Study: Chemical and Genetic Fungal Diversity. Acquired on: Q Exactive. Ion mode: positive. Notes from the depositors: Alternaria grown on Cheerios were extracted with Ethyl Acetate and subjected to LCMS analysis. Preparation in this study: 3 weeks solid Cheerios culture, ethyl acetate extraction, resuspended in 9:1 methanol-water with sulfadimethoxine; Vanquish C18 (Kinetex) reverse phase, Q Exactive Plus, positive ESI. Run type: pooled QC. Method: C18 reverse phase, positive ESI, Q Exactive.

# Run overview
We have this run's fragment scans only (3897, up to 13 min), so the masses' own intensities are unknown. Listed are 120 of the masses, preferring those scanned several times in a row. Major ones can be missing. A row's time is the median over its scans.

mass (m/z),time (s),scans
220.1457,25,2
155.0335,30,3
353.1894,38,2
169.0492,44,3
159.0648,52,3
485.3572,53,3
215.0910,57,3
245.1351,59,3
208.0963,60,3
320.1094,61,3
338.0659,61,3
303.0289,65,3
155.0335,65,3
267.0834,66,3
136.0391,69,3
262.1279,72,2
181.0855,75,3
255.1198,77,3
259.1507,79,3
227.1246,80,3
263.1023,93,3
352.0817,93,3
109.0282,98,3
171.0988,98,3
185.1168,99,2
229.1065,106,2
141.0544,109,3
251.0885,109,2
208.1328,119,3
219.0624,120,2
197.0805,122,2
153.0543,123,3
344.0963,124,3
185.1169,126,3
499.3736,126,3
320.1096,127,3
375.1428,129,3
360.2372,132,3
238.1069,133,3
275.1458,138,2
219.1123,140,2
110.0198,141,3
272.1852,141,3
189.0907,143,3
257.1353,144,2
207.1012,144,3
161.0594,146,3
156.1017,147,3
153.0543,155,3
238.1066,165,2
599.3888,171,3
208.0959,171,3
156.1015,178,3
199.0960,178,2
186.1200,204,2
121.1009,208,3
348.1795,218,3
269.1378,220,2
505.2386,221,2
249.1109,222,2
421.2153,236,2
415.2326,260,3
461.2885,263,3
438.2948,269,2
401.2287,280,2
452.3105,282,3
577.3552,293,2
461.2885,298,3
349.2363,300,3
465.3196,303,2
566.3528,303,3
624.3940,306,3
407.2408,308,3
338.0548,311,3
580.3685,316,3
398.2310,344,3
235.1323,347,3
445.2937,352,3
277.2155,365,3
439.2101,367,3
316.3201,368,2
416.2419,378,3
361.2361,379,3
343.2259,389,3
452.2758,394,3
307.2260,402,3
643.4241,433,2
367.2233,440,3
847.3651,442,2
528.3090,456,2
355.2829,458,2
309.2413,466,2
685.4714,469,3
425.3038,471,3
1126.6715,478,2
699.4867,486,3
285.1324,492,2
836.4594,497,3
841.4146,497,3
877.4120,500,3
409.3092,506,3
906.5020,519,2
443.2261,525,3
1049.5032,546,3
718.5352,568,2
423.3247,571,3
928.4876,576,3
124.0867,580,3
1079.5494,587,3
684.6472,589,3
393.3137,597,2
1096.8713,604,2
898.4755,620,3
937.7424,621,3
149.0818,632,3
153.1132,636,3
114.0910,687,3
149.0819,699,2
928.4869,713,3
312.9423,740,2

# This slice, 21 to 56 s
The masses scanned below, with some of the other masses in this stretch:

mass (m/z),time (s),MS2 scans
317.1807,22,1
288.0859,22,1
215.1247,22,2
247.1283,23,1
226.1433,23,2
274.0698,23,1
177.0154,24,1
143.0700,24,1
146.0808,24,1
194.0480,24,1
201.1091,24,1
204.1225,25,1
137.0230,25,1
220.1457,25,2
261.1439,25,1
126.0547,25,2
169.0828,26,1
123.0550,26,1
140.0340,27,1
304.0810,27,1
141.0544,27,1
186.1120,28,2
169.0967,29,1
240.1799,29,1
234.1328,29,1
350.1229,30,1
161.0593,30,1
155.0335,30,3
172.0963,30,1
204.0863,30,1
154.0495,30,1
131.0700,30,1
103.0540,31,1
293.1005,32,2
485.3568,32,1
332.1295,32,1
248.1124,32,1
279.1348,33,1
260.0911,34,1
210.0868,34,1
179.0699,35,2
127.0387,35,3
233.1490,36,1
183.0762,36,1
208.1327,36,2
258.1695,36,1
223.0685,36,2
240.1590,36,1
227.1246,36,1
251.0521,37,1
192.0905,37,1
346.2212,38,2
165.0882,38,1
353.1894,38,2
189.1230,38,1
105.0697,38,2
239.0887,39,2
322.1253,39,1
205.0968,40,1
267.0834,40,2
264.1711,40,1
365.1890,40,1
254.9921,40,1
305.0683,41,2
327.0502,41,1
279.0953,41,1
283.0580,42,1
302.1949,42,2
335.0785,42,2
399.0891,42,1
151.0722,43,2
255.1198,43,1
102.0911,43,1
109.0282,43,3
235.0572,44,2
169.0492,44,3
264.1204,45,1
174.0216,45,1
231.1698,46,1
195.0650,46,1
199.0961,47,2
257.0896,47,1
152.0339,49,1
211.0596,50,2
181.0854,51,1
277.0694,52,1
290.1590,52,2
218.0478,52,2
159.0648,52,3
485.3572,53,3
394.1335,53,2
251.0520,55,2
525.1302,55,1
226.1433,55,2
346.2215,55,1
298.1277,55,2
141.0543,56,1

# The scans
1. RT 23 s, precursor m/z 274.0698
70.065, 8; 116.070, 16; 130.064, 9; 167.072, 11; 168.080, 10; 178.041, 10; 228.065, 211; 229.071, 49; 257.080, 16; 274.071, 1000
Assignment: Ion C14H12NO5+; neutral C14H11NO5, RDBE 10; structure open.
Peak assignments: m/z 130.064 C9H8N+; m/z 168.080 C12H10N+; m/z 228.065 C13H10NO3+ loss of CH2O2; m/z 274.071 precursor

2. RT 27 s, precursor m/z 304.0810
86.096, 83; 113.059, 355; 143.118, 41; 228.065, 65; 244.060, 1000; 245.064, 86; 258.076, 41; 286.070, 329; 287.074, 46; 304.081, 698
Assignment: C15H14NO6+; most likely C15H13NO6 as [M+H]+. No structure assigned.
Peak assignments: m/z 113.059 C6H9O2+; m/z 228.065 C13H10NO3+ loss of C2H4O3; m/z 244.060 C13H10NO4+ loss of C2H4O2; m/z 258.076 C14H12NO4+ loss of CH2O2; m/z 286.070 C15H12NO5+ loss of H2O; m/z 304.081 precursor

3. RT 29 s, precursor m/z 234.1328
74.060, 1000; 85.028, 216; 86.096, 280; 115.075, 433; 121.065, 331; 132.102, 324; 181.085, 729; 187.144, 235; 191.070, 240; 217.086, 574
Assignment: Composition C10H20NO5+; not identified further.
Peak assignments: m/z 85.028 C4H5O2+; m/z 115.075 C6H11O2+; m/z 121.065 C8H9O+; m/z 181.085 C10H13O3+ loss of 2 H2O + NH3

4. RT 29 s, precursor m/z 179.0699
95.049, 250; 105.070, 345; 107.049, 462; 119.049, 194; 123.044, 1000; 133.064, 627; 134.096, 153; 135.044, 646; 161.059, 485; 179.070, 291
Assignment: C10H11O3+; most likely C10H10O3 as [M+H]+. No structure assigned.
Peak assignments: m/z 95.049 C6H7O+ loss of C4H4O2; m/z 105.070 C8H9+ loss of C2H2O3; m/z 107.049 C7H7O+ loss of C3H4O2; m/z 119.049 C8H7O+ loss of C2H4O2; m/z 123.044 C7H7O2+ loss of C3H4O; m/z 133.064 C9H9O+ loss of CH2O2; m/z 135.044 C8H7O2+ loss of C2H4O; m/z 161.059 C10H9O2+ loss of H2O; m/z 179.070 precursor

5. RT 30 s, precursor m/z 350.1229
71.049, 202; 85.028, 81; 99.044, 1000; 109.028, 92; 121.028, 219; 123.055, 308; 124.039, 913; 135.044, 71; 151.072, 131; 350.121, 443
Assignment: Composition C17H20NO7+; not identified further.
Peak assignments: m/z 71.049 C4H7O+; m/z 85.028 C4H5O2+; m/z 99.044 C5H7O2+; m/z 109.028 C6H5O2+; m/z 121.028 C7H5O2+; m/z 124.039 C6H6NO2+; m/z 135.044 C8H7O2+; m/z 350.121 precursor

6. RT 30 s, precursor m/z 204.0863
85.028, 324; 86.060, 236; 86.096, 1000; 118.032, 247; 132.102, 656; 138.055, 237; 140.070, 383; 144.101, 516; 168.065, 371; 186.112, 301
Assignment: Composition C8H14NO5+; not identified further.
Peak assignments: m/z 85.028 C4H5O2+; m/z 86.060 C4H8NO+; m/z 86.096 C5H12N+; m/z 132.102 C6H14NO2+ loss of C2O3; m/z 138.055 C7H8NO2+; m/z 140.070 C7H10NO2+ loss of CH2O2 + H2O; m/z 168.065 C8H10NO3+ loss of 2 H2O

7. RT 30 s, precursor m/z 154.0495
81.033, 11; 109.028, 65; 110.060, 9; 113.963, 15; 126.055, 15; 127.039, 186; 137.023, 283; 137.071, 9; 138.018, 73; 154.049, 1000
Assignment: Composition C7H8NO3+; not identified further.
Peak assignments: m/z 81.033 C5H5O+ loss of C2H3NO2; m/z 109.028 C6H5O2+ loss of CH3NO; m/z 126.055 C6H8NO2+ loss of CO; m/z 127.039 C6H7O3+ loss of HCN; m/z 137.023 C7H5O3+ loss of NH3; m/z 138.018 C6H4NO3+ loss of CH4; m/z 154.049 precursor

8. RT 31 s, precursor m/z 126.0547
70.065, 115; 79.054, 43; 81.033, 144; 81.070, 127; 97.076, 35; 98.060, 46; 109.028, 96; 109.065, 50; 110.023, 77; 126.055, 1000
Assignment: Composition C6H8NO2+; not identified further.
Peak assignments: m/z 70.065 C4H8N+ loss of C2O2; m/z 81.033 C5H5O+ loss of CH3NO; m/z 98.060 C5H8NO+ loss of CO; m/z 109.028 C6H5O2+ loss of NH3; m/z 110.023 C5H4NO2+ loss of CH4; m/z 126.055 precursor

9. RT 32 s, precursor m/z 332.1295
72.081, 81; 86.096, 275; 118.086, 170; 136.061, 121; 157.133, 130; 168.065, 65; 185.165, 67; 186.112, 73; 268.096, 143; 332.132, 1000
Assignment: Low-mass fragments fit 136.061 C5H6N5+, 118.086 C5H12NO2+, 86.096 C5H12N+, 72.081 C4H10N+. Possible markers: 136.061 (protonated adenine), 86.096 (leucine or isoleucine immonium).

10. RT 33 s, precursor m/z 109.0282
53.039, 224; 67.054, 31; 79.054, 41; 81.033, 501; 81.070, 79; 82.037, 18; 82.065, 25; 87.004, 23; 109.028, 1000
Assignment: Composition C6H5O2+; not identified further.
Peak assignments: m/z 53.039 C4H5+ loss of C2O2; m/z 81.033 C5H5O+ loss of CO; m/z 109.028 precursor
Ranked candidates: 1,4-benzoquinone, O=C1C=CC(=O)C=C1 as [M+H]+ (0.27); 5-Hydroxymethyl-2-furancarboxaldehyde, O=Cc1ccc(CO)o1 as [M+H-H2O]+ (0.10); 1,2-Benzoquinone, O=C1C=CC=CC1=O as [M+H]+ (0.06); something else (0.57)

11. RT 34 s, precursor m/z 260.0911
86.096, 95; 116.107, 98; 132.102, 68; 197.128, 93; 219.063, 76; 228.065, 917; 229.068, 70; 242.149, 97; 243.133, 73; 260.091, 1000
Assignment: Tentative composition C14H14NO4+.
Peak assignments: m/z 228.065 C13H10NO3+ loss of CH4O; m/z 260.091 precursor

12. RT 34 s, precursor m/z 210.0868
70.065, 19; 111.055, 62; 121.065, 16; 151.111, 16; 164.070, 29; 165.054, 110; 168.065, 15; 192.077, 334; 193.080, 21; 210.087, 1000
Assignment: Composition C9H12N3O3+; not identified further.
Peak assignments: m/z 70.065 C4H8N+; m/z 111.055 C5H7N2O+ loss of C4H5NO2; m/z 121.065 C8H9O+ loss of CH3N3O2; m/z 168.065 C8H10NO3+ loss of CH2N2; m/z 192.077 C9H10N3O2+ loss of H2O; m/z 210.087 precursor

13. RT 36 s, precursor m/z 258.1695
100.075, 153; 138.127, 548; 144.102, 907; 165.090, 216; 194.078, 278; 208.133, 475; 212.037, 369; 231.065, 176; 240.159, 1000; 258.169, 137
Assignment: C13H24NO4+; most likely C13H23NO4 as [M+H]+. No structure assigned.
Peak assignments: m/z 100.075 C5H10NO+; m/z 138.127 C9H16N+; m/z 144.102 C7H14NO2+; m/z 165.090 C10H13O2+; m/z 208.133 C12H18NO2+; m/z 240.159 C13H22NO3+ loss of H2O; m/z 258.169 precursor

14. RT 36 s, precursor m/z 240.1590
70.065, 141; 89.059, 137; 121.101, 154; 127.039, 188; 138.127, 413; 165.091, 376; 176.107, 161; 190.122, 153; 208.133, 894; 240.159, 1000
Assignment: Comes out with scan 13, and together they fit one molecule, C13H23NO4, as [M+H]+ there and [M+H-H2O]+ here. The ion is then C13H22NO3+.
Peak assignments: m/z 70.065 C4H8N+; m/z 121.101 C9H13+; m/z 127.039 C6H7O3+; m/z 138.127 C9H16N+; m/z 165.091 C10H13O2+ loss of C3H9NO; m/z 176.107 C11H14NO+; m/z 190.122 C12H16NO+; m/z 208.133 C12H18NO2+ loss of CH4O; m/z 240.159 precursor

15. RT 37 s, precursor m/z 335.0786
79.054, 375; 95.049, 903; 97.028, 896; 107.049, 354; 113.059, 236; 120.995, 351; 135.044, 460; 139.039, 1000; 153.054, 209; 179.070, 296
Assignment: Best formula C13H18O8S as [M+H]+; not identified further.
Peak assignments: m/z 79.054 C6H7+; m/z 95.049 C6H7O+; m/z 97.028 C5H5O2+; m/z 107.049 C7H7O+; m/z 113.059 C6H9O2+; m/z 120.995 C3H5O3S+; m/z 135.044 C8H7O2+; m/z 139.039 C7H7O3+; m/z 153.054 C8H9O3+; m/z 179.070 C10H11O3+

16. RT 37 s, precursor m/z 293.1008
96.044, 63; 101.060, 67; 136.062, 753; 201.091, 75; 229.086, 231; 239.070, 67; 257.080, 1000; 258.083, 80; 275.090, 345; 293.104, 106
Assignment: Composition C15H17O6+; not identified further.
Peak assignments: m/z 101.060 C5H9O2+; m/z 201.091 C13H13O2+ loss of C2H4O4; m/z 229.086 C14H13O3+ loss of CH2O2 + H2O; m/z 239.070 C15H11O3+ loss of 3 H2O; m/z 257.080 C15H13O4+ loss of 2 H2O; m/z 275.090 C15H15O5+ loss of H2O; m/z 293.104 precursor

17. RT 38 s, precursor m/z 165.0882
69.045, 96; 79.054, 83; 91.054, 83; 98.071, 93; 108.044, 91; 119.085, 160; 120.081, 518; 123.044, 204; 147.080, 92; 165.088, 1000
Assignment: Low-mass fragments fit 120.081 C8H10N+, 108.044 C6H6NO+, 98.071 C4H8N3+, 91.054 C7H7+. Possible markers: 120.081 (phenylalanine immonium), 91.054 (benzyl or tropylium).

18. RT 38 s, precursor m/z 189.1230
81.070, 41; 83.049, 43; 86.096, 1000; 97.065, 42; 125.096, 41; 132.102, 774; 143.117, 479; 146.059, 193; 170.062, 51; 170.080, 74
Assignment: C8H17N2O3+; most likely C8H16N2O3 as [M+H]+. No structure assigned.
Peak assignments: m/z 81.070 C6H9+; m/z 83.049 C5H7O+; m/z 86.096 C5H12N+; m/z 97.065 C6H9O+ loss of C2H8N2O2; m/z 132.102 C6H14NO2+ loss of C2H3NO; m/z 143.117 C7H15N2O+ loss of CH2O2
Ranked candidates for C8H16N2O3 [M+H]+: Gly-Ile, CCC(C)C(NC(=O)CN)C(=O)O (0.15); Gly-Leu, CC(C)CC(NC(=O)CN)C(=O)O (0.12); something else (0.73)

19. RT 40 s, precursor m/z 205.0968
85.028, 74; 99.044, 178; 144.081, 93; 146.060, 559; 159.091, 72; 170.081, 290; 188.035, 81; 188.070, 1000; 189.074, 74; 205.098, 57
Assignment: [M+H]+ of C11H12N2O2. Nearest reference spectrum Tryptophan, NC(Cc1c[nH]c2ccccc12)C(=O)O; the fit is partial, so an isomer is as likely. Alternative with the same formula: O=C(O)CNCc1c[nH]c2ccccc12.
Peak assignments: m/z 144.081 C10H10N+ loss of CH3NO2; m/z 146.060 C9H8NO+ loss of C2H5NO; m/z 159.091 C10H11N2+ loss of CH2O2; m/z 188.070 C11H10NO2+ loss of NH3; m/z 205.098 precursor

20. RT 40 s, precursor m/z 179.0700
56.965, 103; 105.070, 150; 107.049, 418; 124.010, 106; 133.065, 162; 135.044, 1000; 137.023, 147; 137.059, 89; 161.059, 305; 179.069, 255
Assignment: Composition C10H11O3+; not identified further.
Peak assignments: m/z 105.070 C8H9+ loss of C2H2O3; m/z 107.049 C7H7O+ loss of C3H4O2; m/z 133.065 C9H9O+ loss of CH2O2; m/z 135.044 C8H7O2+ loss of C2H4O; m/z 137.023 C7H5O3+ loss of C3H6; m/z 137.059 C8H9O2+ loss of C2H2O; m/z 161.059 C10H9O2+ loss of H2O; m/z 179.069 precursor

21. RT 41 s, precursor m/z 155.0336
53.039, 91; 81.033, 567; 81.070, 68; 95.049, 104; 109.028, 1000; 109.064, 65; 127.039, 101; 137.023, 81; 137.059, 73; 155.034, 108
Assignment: C7H7O4+; most likely C7H6O4 as [M+H]+. No structure assigned.
Peak assignments: m/z 53.039 C4H5+; m/z 81.033 C5H5O+ loss of C2H2O3; m/z 109.028 C6H5O2+ loss of CH2O2; m/z 127.039 C6H7O3+ loss of CO; m/z 137.023 C7H5O3+ loss of H2O; m/z 155.034 precursor

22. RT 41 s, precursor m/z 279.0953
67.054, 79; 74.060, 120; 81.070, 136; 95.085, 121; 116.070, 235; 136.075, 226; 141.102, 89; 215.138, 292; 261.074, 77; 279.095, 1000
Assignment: Low-mass fragments fit 141.102 C7H13N2O+, 136.075 C8H10NO+, 116.070 C5H10NO2+, 95.085 C7H11+, 81.070 C6H9+, 74.060 C3H8NO+, 67.054 C5H7+. Possible markers: 136.075 (tyrosine immonium).

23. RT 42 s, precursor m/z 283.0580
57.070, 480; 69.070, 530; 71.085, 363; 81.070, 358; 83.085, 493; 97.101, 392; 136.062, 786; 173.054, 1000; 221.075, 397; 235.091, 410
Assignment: Tentative composition C14H12NaO5+. This ion alone may not settle the call.

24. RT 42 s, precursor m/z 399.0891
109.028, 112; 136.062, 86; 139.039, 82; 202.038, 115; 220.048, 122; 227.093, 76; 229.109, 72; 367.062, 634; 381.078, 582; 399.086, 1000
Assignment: C15H20NaO11+; most likely C15H20O11 as [M+Na]+. No structure assigned. This ion alone may not settle the call.
Peak assignments: m/z 109.028 C6H5O2+; m/z 139.039 C7H7O3+; m/z 367.062 C14H16NaO10+ loss of CH4O; m/z 381.078 C15H18NaO10+ loss of H2O; m/z 399.086 precursor

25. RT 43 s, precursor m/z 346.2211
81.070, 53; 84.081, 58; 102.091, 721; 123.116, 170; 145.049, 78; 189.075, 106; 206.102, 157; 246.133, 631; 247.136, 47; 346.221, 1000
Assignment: C17H32NO6+; most likely C17H31NO6 as [M+H]+. No structure assigned.
Peak assignments: m/z 81.070 C6H9+; m/z 84.081 C5H10N+; m/z 102.091 C5H12NO+; m/z 123.116 C9H15+; m/z 145.049 C6H9O4+; m/z 189.075 C8H13O5+; m/z 206.102 C8H16NO5+; m/z 246.133 C11H20NO5+; m/z 346.221 precursor
Ranked candidates for C17H31NO6 [M+H]+: CC1(C)CC(O)CC(C)(C)N1CCOC(=O)CCC(=O)OCCO (in silico) (0.16); COC(=O)CC(OCCN1C(C)(C)CC(O)CC1(C)C)C(=O)OC (0.03); something else (0.81)

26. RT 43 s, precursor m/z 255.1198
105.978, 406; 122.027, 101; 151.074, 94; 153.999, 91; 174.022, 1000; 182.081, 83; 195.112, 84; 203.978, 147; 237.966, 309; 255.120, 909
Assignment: Composition C11H20NaO5+; not identified further. This ion alone may not settle the call. Much of the strong signal is not assigned to this ion.

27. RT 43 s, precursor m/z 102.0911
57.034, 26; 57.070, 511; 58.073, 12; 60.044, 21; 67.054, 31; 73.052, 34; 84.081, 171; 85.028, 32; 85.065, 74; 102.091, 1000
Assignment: Composition C5H12NO+; not identified further.
Peak assignments: m/z 57.034 C3H5O+ loss of C2H7N; m/z 57.070 C4H9+ loss of CH3NO; m/z 60.044 C2H6NO+ loss of C3H6; m/z 67.054 C5H7+ loss of H2O + NH3; m/z 84.081 C5H10N+ loss of H2O; m/z 85.065 C5H9O+ loss of NH3; m/z 102.091 precursor

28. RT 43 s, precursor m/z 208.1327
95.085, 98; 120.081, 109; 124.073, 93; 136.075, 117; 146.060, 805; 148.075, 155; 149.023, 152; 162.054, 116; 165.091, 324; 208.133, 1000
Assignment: Composition C12H18NO2+; not identified further.
Peak assignments: m/z 95.085 C7H11+; m/z 120.081 C8H10N+ loss of C4H8O2; m/z 136.075 C8H10NO+ loss of C4H8O; m/z 146.060 C9H8NO+; m/z 148.075 C9H10NO+ loss of C3H8O; m/z 165.091 C10H13O2+ loss of C2H5N; m/z 208.133 precursor

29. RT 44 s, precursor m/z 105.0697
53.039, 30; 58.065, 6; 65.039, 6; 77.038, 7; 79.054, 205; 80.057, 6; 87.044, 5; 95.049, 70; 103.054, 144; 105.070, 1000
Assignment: Composition C8H9+; not identified further.
Peak assignments: m/z 53.039 C4H5+ loss of C4H4; m/z 79.054 C6H7+ loss of C2H2; m/z 105.070 precursor

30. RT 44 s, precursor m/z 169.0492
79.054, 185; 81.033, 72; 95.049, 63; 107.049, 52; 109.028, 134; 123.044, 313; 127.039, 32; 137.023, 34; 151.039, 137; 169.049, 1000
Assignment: Composition C8H9O4+; not identified further.
Peak assignments: m/z 79.054 C6H7+ loss of C2H2O4; m/z 81.033 C5H5O+ loss of C3H4O3; m/z 95.049 C6H7O+ loss of C2H2O3; m/z 107.049 C7H7O+ loss of CH2O3; m/z 109.028 C6H5O2+ loss of C2H4O2; m/z 123.044 C7H7O2+ loss of CH2O2; m/z 127.039 C6H7O3+ loss of C2H2O; m/z 137.023 C7H5O3+ loss of CH4O; m/z 151.039 C8H7O3+ loss of H2O; m/z 169.049 precursor

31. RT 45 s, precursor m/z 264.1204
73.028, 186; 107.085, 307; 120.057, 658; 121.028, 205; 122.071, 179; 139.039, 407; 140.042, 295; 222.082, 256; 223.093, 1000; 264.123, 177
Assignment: Composition C12H19NNaO4+; not identified further. This ion alone may not settle the call.
Peak assignments: m/z 73.028 C3H5O2+; m/z 107.085 C8H11+; m/z 120.057 C8H8O+•; m/z 121.028 C7H5O2+; m/z 139.039 C7H7O3+; m/z 223.093 C10H16NaO4+ loss of C2H3N; m/z 264.123 precursor

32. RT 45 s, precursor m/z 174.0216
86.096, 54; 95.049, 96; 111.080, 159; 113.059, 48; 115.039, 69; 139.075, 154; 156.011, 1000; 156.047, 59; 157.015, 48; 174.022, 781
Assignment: C6H8NO3S+; most likely C6H7NO3S as [M+H]+. No structure assigned.
Peak assignments: m/z 95.049 C6H7O+ loss of HNO2S; m/z 115.039 C5H7O3+ loss of CHNS; m/z 156.011 C6H6NO2S+ loss of H2O; m/z 174.022 precursor

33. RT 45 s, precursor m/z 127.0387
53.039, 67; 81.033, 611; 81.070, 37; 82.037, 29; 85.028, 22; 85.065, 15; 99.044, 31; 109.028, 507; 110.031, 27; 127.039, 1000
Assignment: Composition C6H7O3+; not identified further.
Peak assignments: m/z 53.039 C4H5+ loss of C2H2O3; m/z 81.033 C5H5O+ loss of CH2O2; m/z 99.044 C5H7O2+ loss of CO; m/z 109.028 C6H5O2+ loss of H2O; m/z 127.039 precursor

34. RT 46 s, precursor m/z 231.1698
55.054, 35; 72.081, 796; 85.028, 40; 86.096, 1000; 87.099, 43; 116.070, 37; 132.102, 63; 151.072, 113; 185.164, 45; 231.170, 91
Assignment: C11H23N2O3+; most likely C11H22N2O3 as [M+H]+. No structure assigned.
Peak assignments: m/z 72.081 C4H10N+; m/z 85.028 C4H5O2+; m/z 86.096 C5H12N+; m/z 132.102 C6H14NO2+ loss of C5H9NO; m/z 185.164 C10H21N2O+ loss of CH2O2; m/z 231.170 precursor
Ranked candidates for C11H22N2O3 [M+H]+: Valylleucine, CC(C)CC(NC(=O)C(N)C(C)C)C(=O)O (0.14); ValylIsoleucine, CCC(C)C(NC(=O)C(N)C(C)C)C(=O)O (0.06); something else (0.80)

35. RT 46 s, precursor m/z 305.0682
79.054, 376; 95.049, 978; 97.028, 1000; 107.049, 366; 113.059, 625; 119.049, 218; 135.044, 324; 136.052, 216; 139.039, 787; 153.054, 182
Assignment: Tentative formulas, best first: C12H17O7S+, score 0.87. If right, neutral C12H16O7S, [M+H]+. Assuming C12H17O7S+: assigned product ions: 153.054 C8H9O3+, 139.039 C7H7O3+, 135.044 C8H7O2+, 119.049 C8H7O+, 113.059 C6H9O2+, 107.049 C7H7O+, 97.028 C5H5O2+, 95.049 C6H7O+, 79.054 C6H7+.

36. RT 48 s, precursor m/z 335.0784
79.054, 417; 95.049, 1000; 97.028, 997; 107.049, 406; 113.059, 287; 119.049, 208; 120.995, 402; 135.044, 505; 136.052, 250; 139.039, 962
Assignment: Tentative formulas, best first: C13H19O8S+, score 0.89; C16H16ClN2O4+, score 0.08. If right, neutral C13H18O8S, [M+H]+. Assuming C13H19O8S+: fragments: 139.039 C7H7O3+, 135.044 C8H7O2+, 120.995 C3H5O3S+, 119.049 C8H7O+, 113.059 C6H9O2+, 107.049 C7H7O+, 97.028 C5H5O2+, 95.049 C6H7O+, 79.054 C6H7+.

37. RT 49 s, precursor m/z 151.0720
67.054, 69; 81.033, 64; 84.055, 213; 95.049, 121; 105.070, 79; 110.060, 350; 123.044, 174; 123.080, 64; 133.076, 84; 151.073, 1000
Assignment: Low-mass fragments fit 110.060 C6H8NO+, 95.049 C6H7O+, 84.055 C3H6N3+, 81.033 C5H5O+, 67.054 C5H7+.

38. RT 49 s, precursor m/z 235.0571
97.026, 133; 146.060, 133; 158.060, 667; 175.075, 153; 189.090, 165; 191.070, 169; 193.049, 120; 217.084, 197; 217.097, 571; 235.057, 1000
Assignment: Composition C10H12NaO5+; not identified further. This ion alone may not settle the call.

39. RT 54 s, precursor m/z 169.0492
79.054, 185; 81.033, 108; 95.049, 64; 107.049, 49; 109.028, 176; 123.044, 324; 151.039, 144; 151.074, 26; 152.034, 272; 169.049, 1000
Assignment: C8H9O4+; most likely C8H8O4 as [M+H]+. No structure assigned.
Peak assignments: m/z 79.054 C6H7+ loss of C2H2O4; m/z 81.033 C5H5O+ loss of C3H4O3; m/z 95.049 C6H7O+ loss of C2H2O3; m/z 107.049 C7H7O+ loss of CH2O3; m/z 109.028 C6H5O2+ loss of C2H4O2; m/z 123.044 C7H7O2+ loss of CH2O2; m/z 151.039 C8H7O3+ loss of H2O; m/z 169.049 precursor
Ranked candidates for C8H8O4 [M+H]+: Norcantharidin, O=C1OC(=O)C2C3CCC(O3)C12 (0.22); 5,7,9-trioxatricyclo[6.3.0.02,6]undec-10-en-4-one, O=C1CC2C(O1)OC1OC=CC12 (0.04); something else (0.74)

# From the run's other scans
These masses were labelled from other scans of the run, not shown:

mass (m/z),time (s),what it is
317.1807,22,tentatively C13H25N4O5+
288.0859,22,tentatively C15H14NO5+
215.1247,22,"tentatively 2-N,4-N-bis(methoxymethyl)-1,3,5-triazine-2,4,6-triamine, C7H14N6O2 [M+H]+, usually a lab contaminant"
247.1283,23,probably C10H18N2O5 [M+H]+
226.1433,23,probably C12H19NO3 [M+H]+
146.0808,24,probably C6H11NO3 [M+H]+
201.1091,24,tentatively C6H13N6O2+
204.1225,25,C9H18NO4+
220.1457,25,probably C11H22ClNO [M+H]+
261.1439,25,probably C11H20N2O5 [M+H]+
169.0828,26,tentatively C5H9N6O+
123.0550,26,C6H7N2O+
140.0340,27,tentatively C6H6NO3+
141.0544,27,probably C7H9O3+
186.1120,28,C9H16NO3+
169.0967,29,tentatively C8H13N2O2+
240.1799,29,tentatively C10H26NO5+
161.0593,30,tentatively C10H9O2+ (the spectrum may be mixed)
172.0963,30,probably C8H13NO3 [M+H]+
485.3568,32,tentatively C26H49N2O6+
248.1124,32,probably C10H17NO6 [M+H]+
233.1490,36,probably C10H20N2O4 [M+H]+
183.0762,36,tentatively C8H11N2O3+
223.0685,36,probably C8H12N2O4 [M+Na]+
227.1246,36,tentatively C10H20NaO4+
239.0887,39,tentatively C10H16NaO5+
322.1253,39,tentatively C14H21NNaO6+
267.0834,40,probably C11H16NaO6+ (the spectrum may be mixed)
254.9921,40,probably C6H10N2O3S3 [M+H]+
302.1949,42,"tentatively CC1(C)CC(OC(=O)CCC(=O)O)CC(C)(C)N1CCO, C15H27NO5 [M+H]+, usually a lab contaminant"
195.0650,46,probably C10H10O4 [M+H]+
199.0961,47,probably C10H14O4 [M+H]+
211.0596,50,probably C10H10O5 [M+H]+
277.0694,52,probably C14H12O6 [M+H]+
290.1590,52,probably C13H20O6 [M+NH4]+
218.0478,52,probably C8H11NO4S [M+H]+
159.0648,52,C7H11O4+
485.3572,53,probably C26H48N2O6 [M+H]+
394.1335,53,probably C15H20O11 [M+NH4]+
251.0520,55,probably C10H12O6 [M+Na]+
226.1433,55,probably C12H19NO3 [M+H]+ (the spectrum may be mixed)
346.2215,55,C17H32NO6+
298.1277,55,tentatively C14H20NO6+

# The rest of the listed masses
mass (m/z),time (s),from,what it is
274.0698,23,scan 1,C14H12NO5+
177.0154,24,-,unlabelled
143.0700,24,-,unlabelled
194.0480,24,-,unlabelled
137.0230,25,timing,probably [M+H-H2O]+ of the molecule that gives 155.0335 (C7H6O4)
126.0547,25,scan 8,C6H8NO2+
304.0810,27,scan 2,probably C15H13NO6 [M+H]+
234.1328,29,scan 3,C10H20NO5+
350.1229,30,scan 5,C17H20NO7+
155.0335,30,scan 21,probably C7H6O4 [M+H]+
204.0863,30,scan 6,C8H14NO5+
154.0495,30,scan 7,C7H8NO3+
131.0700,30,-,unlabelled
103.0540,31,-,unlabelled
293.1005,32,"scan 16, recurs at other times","C15H17O6+ (perhaps background, or a peak's tail)"
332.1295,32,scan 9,unlabelled
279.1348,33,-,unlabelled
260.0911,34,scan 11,tentatively C14H14NO4+
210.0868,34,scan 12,C9H12N3O3+
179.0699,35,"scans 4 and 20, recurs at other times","probably C10H10O3 [M+H]+ (perhaps background, or a peak's tail)"
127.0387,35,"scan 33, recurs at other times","C6H7O3+ (perhaps background, or a peak's tail)"
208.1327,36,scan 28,C12H18NO2+
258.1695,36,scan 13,probably C13H23NO4 [M+H]+
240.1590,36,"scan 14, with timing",probably [M+H-H2O]+ of the molecule that gives 258.1695 (C13H23NO4)
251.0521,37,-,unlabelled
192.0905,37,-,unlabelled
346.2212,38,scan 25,probably C17H31NO6 [M+H]+
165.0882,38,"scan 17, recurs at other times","unlabelled (perhaps background, or a peak's tail)"
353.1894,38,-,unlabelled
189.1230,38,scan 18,probably C8H16N2O3 [M+H]+
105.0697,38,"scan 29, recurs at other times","C8H9+ (perhaps background, or a peak's tail)"
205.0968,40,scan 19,"tentatively Tryptophan or an isomer, C11H12N2O2 [M+H]+"
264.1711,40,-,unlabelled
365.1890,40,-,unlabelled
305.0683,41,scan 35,unlabelled
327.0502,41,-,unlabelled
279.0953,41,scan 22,unlabelled
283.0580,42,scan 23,tentatively C14H12NaO5+
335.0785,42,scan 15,probably C13H18O8S [M+H]+
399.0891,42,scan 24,probably C15H20O11 [M+Na]+
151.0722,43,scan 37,unlabelled
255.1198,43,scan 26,probably C11H20NaO5+ (the spectrum may be mixed)
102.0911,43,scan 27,C5H12NO+
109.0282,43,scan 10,C6H5O2+
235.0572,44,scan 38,probably C10H12NaO5+
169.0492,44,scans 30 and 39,probably C8H8O4 [M+H]+
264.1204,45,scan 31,probably C12H19NNaO4+
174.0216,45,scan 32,probably C6H7NO3S [M+H]+
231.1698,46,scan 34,probably C11H22N2O3 [M+H]+
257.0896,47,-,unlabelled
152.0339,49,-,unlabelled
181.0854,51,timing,probably [M+H-H2O]+ of the molecule that gives 199.0961 (C10H14O4)
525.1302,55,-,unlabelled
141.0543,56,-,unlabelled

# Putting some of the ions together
- At 30 s, 2 masses probably come from one molecule, C7H6O4: 155.0335 [M+H]+ and 137.0230 [M+H-H2O]+.
- At 36 s, 2 masses probably come from one molecule, C13H23NO4: 258.1695 [M+H]+ and 240.1590 [M+H-H2O]+.
- At 47 s, 2 masses probably come from one molecule, C10H14O4: 199.0961 [M+H]+ and 181.0854 [M+H-H2O]+.